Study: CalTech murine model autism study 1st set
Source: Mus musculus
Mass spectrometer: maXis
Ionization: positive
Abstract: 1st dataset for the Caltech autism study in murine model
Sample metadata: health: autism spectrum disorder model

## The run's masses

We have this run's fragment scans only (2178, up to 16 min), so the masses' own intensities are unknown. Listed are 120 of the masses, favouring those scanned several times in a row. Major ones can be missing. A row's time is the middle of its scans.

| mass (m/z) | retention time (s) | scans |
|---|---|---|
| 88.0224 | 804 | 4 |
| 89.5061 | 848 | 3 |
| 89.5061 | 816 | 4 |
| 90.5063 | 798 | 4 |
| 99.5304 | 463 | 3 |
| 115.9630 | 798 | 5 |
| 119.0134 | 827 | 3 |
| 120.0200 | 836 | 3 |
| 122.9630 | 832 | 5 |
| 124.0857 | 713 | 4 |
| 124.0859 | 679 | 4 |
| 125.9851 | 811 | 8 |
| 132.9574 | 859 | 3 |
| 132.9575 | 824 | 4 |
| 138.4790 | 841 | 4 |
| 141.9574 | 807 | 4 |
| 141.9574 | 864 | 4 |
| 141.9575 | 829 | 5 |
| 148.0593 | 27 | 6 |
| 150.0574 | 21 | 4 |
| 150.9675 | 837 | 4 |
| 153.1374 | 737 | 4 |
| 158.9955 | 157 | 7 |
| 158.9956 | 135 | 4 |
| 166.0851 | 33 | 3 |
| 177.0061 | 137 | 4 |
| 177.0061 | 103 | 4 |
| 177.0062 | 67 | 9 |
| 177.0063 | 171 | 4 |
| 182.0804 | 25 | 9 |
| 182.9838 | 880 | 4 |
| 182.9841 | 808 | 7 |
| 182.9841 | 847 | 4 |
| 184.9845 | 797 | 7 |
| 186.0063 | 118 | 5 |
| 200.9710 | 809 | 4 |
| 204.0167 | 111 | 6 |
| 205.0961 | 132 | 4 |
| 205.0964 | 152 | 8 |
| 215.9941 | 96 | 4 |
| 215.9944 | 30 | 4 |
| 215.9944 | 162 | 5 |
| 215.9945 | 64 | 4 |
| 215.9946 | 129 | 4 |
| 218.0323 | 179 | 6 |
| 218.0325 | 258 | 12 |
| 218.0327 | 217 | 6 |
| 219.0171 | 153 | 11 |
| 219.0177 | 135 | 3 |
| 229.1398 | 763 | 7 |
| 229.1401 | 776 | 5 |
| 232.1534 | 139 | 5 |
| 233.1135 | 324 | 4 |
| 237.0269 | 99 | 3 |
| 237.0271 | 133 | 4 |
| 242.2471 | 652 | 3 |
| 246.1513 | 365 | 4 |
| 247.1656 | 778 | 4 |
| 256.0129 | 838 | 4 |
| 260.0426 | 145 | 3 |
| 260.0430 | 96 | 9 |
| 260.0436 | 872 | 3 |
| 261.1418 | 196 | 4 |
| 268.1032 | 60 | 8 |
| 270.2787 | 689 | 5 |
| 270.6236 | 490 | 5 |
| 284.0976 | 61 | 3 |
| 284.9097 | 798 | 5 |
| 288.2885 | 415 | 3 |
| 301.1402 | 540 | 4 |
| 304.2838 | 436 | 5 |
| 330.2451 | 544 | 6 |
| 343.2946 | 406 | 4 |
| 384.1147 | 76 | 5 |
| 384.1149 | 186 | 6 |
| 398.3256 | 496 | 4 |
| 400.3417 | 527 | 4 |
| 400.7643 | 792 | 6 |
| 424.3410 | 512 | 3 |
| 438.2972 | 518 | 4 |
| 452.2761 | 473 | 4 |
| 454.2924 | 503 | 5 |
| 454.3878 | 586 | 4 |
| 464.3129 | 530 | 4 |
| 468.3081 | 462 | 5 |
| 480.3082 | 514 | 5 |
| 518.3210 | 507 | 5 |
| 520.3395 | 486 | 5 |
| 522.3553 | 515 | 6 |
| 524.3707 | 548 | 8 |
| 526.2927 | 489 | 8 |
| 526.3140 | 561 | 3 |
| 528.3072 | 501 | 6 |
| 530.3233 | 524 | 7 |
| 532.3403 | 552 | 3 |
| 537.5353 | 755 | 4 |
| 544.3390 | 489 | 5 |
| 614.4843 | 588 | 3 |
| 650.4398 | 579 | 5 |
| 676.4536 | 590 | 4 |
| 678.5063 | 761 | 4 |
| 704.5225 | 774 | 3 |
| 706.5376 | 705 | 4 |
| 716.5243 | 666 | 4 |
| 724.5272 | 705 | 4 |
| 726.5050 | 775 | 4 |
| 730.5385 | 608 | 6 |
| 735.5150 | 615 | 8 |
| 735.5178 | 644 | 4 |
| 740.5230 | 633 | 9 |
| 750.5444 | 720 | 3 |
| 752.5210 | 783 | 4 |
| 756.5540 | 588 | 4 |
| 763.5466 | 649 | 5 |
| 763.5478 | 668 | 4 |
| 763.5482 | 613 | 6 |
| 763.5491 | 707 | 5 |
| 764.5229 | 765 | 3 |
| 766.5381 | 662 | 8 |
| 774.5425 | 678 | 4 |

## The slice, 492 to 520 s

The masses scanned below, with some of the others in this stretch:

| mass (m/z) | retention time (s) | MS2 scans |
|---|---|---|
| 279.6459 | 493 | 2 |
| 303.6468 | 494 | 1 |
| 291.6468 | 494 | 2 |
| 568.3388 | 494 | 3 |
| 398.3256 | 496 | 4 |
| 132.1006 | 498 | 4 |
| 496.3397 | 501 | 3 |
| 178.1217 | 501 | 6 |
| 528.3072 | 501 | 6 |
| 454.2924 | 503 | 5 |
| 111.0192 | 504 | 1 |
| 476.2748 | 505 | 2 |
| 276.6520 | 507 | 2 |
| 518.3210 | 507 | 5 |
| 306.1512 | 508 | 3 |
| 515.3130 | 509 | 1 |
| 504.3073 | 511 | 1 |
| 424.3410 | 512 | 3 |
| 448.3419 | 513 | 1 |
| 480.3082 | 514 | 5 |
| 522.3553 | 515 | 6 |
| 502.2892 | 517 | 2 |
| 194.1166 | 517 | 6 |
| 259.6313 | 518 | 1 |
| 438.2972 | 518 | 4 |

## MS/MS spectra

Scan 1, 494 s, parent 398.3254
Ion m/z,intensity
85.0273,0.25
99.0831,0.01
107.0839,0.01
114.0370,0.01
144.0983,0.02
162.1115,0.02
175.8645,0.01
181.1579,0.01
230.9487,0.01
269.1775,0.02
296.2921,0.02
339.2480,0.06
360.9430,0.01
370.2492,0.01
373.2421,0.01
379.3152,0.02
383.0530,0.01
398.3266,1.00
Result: Composition C23H44NO4+; not identified further. Confidence 0.98. Likely class: Fatty Acyls.
Fragment ions: 85.0273: C4H5O2+; 107.0839: C8H11+; 162.1115: C7H16NO3+; 181.1579: C12H21O+; 296.2921: C19H38NO+ (loss of C4H6O3); 398.3266: C23H44NO4+ (precursor)

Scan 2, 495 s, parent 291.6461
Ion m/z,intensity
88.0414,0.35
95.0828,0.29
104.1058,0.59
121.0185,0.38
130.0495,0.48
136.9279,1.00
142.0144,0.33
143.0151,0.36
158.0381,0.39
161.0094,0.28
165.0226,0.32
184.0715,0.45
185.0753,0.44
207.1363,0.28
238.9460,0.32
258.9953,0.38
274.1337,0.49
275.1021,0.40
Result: No formula scored well. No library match.

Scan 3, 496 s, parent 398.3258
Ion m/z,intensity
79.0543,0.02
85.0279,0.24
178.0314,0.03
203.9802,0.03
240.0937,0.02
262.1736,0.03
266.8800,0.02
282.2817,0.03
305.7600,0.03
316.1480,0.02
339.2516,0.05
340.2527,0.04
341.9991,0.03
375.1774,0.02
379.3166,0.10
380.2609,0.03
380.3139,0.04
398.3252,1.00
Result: Ion formula probably C23H44NO4+.

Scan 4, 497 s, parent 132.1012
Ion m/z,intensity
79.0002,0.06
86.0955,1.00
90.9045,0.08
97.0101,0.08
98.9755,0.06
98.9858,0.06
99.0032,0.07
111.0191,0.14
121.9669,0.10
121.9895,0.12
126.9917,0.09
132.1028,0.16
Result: C6H14NO2+; most likely C6H13NO2 as [M+H]+. No structure assigned. Confidence 0.81. Likely class: Carboxylic acids and derivatives. This scan alone may not settle the call.
Fragment ions: 86.0955: C5H12N+ (loss of CH2O2)
Chance of each structure for C6H13NO2 [M+H]+: 26% Leucine, CC(C)CC(N)C(=O)O; 5% Isoleucine, CCC(C)C(N)C(=O)O; 69% not listed

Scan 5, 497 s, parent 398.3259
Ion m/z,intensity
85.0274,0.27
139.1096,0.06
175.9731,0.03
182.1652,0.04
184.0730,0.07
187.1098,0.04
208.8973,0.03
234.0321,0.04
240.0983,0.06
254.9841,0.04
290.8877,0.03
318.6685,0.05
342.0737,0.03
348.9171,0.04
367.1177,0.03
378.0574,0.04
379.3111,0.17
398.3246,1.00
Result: Ion formula probably C23H44NO4+.

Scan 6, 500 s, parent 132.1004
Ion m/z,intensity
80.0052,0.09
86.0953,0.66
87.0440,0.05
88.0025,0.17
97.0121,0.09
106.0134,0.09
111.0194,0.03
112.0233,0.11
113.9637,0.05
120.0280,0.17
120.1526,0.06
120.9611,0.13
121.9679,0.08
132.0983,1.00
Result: Precursor loses CH2O2 to 86.0953. No formula scored well. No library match.

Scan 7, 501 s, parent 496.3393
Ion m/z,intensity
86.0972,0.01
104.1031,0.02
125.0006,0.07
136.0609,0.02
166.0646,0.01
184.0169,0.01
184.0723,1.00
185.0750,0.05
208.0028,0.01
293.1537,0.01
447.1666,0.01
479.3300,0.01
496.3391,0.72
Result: Composition C24H51NO7P+; not identified further. Confidence 0.99. Likely class: Glycerophospholipids.
Fragment ions: 184.0723: C5H15NO4P+; 496.3391: C24H51NO7P+ (precursor)

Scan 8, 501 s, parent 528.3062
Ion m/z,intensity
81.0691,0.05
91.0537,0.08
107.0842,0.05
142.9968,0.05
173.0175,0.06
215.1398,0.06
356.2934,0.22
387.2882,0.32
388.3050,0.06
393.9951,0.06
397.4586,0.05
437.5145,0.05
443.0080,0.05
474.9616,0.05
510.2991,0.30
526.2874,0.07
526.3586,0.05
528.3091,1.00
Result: [M+H]+ of LPE 22:5, C27H46NO7P (rule-based lipid annotation).
Fragment ions: 81.0691: C6H9+; 91.0537: C7H7+; 107.0842: C8H11+; 356.2934: C24H38NO+ (loss of C3H9O6P); 387.2882: C25H39O3+ (loss of C2H8NO4P); 528.3091: C27H47NO7P+ (precursor)

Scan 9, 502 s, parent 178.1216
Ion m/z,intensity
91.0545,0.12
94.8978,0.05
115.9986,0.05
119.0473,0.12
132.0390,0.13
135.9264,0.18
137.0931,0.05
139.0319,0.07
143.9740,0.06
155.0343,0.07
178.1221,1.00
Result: Composition C11H16NO+; not identified further. This scan alone may not settle the call.

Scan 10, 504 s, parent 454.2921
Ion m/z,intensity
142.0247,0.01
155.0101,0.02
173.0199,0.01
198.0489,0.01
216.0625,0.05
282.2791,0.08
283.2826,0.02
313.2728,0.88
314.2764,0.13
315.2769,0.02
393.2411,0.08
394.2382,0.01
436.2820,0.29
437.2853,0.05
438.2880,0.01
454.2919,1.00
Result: lysophosphatidylethanolamine; LPE 16:0; C21H44NO7P; [M+H]+.
Fragment ions: 216.0625: C5H15NO6P+; 282.2791: C18H36NO+ (loss of C3H9O6P); 313.2728: C19H37O3+ (loss of C2H8NO4P); 436.2820: C21H43NO6P+ (loss of H2O); 454.2919: C21H45NO7P+ (precursor)

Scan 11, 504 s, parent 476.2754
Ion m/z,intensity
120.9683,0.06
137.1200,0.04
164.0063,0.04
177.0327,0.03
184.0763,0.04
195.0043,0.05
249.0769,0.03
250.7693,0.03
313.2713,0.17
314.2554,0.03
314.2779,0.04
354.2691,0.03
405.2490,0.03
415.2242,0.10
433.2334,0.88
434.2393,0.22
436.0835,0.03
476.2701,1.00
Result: Comes out with scan 10, and together they fit one molecule, C21H44NO7P, as [M+H]+ there and [M+Na]+ here. So this ion is probably C21H44NNaO7P+.
Fragment ions: 120.9683: C2H2O4P+; 164.0063: C2H8NNaO4P+; 313.2713: C19H37O3+ (loss of C2H7NNaO4P); 433.2334: C19H39NaO7P+ (loss of C2H5N); 476.2701: C21H44NNaO7P+ (precursor)

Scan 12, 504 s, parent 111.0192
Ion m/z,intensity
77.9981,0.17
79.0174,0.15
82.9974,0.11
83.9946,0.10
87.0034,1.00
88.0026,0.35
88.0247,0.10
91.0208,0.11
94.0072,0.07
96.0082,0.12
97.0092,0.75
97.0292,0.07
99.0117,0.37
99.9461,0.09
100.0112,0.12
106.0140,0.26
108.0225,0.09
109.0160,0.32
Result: No formula scored well. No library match.

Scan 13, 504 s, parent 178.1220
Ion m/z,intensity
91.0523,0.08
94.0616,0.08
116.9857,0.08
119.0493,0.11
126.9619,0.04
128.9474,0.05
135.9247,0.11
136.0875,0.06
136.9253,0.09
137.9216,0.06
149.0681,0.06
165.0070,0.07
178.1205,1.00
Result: Ion formula probably C11H16NO+.

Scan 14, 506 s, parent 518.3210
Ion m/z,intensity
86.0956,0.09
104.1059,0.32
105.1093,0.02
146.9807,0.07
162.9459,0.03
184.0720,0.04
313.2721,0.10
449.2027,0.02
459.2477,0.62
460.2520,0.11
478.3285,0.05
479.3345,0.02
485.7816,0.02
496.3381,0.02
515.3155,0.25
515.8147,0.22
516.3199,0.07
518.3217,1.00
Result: Likely the lipid LPC 16:0 (C24H50NO7P, [M+Na]+). Confidence 0.89.
Fragment ions: 86.0956: C5H12N+; 104.1059: C5H14NO+; 146.9807: C2H5NaO4P+; 313.2721: C19H37O3+; 459.2477: C21H41NaO7P+ (loss of C3H9N); 478.3285: C24H49NO6P+ (loss of HNaO); 518.3217: C24H50NNaO7P+ (precursor)

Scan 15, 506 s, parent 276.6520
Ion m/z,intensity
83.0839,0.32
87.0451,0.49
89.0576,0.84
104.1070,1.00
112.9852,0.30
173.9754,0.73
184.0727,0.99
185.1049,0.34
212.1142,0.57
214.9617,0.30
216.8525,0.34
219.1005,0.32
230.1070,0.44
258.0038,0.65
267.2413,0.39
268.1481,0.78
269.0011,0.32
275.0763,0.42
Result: No formula scored well. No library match.

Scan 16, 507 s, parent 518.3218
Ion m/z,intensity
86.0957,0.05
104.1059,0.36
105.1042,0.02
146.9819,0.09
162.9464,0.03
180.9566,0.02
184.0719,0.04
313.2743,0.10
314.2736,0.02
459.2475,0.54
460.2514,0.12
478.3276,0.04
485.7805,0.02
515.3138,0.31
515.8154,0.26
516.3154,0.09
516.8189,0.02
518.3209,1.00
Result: Likely the lipid LPC 16:0 (C24H50NO7P, [M+Na]+). Confidence 0.89.
Fragment ions: 86.0957: C5H12N+; 104.1059: C5H14NO+; 146.9819: C2H5NaO4P+; 459.2475: C21H41NaO7P+ (loss of C3H9N); 518.3209: C24H50NNaO7P+ (precursor)

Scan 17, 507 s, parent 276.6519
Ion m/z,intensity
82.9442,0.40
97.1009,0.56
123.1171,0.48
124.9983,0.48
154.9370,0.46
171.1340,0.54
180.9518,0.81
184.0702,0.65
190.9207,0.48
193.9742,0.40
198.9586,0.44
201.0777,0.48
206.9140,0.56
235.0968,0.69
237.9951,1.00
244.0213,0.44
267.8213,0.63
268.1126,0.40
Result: No formula scored well. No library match.

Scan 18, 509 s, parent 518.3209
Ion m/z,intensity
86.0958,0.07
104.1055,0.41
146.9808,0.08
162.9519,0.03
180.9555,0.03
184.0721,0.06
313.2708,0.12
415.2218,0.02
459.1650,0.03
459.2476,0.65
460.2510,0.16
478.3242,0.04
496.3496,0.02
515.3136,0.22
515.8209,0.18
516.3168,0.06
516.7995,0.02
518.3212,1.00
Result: Likely the lipid LPC 16:0 (C24H50NO7P, [M+Na]+). Confidence 0.88.
Fragment ions: 86.0958: C5H12N+; 104.1055: C5H14NO+; 146.9808: C2H5NaO4P+; 313.2708: C19H37O3+; 459.2476: C21H41NaO7P+ (loss of C3H9N); 518.3212: C24H50NNaO7P+ (precursor)

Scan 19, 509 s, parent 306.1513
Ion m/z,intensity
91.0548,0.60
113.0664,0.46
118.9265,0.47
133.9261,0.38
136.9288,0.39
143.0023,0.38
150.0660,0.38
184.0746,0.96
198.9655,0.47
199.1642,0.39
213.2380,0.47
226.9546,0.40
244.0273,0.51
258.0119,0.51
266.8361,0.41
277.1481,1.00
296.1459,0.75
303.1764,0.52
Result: No formula scored well. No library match.

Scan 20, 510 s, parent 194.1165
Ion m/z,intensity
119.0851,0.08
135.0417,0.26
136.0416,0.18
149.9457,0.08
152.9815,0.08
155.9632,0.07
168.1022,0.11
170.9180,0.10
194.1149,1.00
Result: C11H16NO2+; most likely C11H15NO2 as [M+H]+. No structure assigned.

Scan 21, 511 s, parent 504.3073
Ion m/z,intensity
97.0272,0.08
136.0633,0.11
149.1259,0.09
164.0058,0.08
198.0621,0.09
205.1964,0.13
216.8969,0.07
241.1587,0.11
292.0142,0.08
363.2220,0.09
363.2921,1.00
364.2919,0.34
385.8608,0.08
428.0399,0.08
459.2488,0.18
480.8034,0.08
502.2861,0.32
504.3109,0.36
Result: Ion formula probably C25H47NO7P+. This scan alone may not settle the call.

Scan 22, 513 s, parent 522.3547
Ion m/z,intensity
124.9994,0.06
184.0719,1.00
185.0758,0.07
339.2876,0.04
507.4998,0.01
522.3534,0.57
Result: Composition C26H53NO7P+; not identified further. Confidence 1.00. Likely class: Glycerophospholipids.
Fragment ions: 124.9994: C2H6O4P+; 184.0719: C5H15NO4P+; 522.3534: C26H53NO7P+ (precursor)

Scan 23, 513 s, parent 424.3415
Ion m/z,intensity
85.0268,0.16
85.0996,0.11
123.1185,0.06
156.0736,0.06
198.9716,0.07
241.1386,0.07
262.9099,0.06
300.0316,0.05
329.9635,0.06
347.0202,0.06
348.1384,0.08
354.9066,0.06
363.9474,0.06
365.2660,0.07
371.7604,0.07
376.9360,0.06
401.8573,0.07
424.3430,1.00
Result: Ion formula probably C25H46NO4+.

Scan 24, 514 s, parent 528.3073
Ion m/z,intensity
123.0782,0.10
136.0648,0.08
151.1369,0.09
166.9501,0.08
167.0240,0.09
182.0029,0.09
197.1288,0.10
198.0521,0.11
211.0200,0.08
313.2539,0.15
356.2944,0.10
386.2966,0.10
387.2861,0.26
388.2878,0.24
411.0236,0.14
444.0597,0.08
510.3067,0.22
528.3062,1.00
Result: Composition C27H47NO7P+; not identified further. This scan alone may not settle the call.

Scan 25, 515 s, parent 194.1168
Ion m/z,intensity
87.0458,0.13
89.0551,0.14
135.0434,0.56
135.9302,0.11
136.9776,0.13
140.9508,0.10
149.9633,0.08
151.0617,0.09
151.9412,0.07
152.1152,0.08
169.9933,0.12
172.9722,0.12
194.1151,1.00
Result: C11H16NO2+; most likely C11H15NO2 as [M+H]+. No structure assigned.

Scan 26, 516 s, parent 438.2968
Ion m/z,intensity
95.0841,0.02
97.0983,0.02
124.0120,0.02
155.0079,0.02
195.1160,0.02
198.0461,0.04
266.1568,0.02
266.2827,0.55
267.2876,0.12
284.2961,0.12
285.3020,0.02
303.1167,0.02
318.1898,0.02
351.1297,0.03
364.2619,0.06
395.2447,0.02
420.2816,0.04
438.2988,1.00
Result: C21H45NO6P+; most likely C21H44NO6P as [M+H]+. No structure assigned. Confidence 0.93. Likely class: Glycerophospholipids.
Fragment ions: 266.2827: C18H36N+ (loss of C3H9O6P); 364.2619: C18H39NO4P+ (loss of C3H6O2); 438.2988: C21H45NO6P+ (precursor)

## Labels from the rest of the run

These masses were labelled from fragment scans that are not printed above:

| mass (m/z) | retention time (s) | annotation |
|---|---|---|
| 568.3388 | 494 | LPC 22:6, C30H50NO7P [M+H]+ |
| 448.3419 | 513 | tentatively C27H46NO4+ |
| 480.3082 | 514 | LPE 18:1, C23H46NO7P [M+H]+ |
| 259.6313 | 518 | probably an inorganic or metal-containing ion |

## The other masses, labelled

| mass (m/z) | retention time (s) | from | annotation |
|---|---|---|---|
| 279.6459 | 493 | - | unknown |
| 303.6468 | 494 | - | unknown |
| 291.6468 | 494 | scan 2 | unknown |
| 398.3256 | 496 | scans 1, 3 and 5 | C23H44NO4+ |
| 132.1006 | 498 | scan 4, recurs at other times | probably C6H13NO2 [M+H]+ (perhaps background, or a peak's tail) |
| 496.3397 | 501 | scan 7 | C24H51NO7P+ |
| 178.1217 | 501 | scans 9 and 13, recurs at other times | probably C11H16NO+ (perhaps background, or a peak's tail) |
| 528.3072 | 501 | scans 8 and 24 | LPE 22:5, C27H46NO7P [M+H]+ |
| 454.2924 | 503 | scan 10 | LPE 16:0, C21H44NO7P [M+H]+ |
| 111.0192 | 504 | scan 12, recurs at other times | unknown (perhaps background, or a peak's tail) |
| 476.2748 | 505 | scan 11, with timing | probably [M+Na]+ of the molecule that gives 454.2924 (LPE 16:0) |
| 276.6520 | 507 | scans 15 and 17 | unknown |
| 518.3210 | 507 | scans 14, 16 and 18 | likely LPC 16:0, C24H50NO7P [M+Na]+ |
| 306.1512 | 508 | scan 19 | unknown |
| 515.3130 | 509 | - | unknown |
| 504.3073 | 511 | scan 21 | tentatively C25H47NO7P+ |
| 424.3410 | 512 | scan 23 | tentatively C25H46NO4+ |
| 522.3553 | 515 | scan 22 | C26H53NO7P+ |
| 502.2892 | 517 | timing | probably [M+Na]+ of the molecule that gives 480.3082 (LPE 18:1) |
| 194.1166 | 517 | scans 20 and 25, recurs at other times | probably C11H15NO2 [M+H]+ (perhaps background, or a peak's tail) |
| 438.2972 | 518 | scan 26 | probably C21H44NO6P [M+H]+ |

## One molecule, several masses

- At 503 s, 2 masses probably come from one molecule, LPE 16:0 (C21H44NO7P): 454.2924 [M+H]+ and 476.2748 [M+Na]+.
- At 514 s, 2 masses probably come from one molecule, LPE 18:1 (C23H46NO7P): 480.3082 [M+H]+ and 502.2892 [M+Na]+.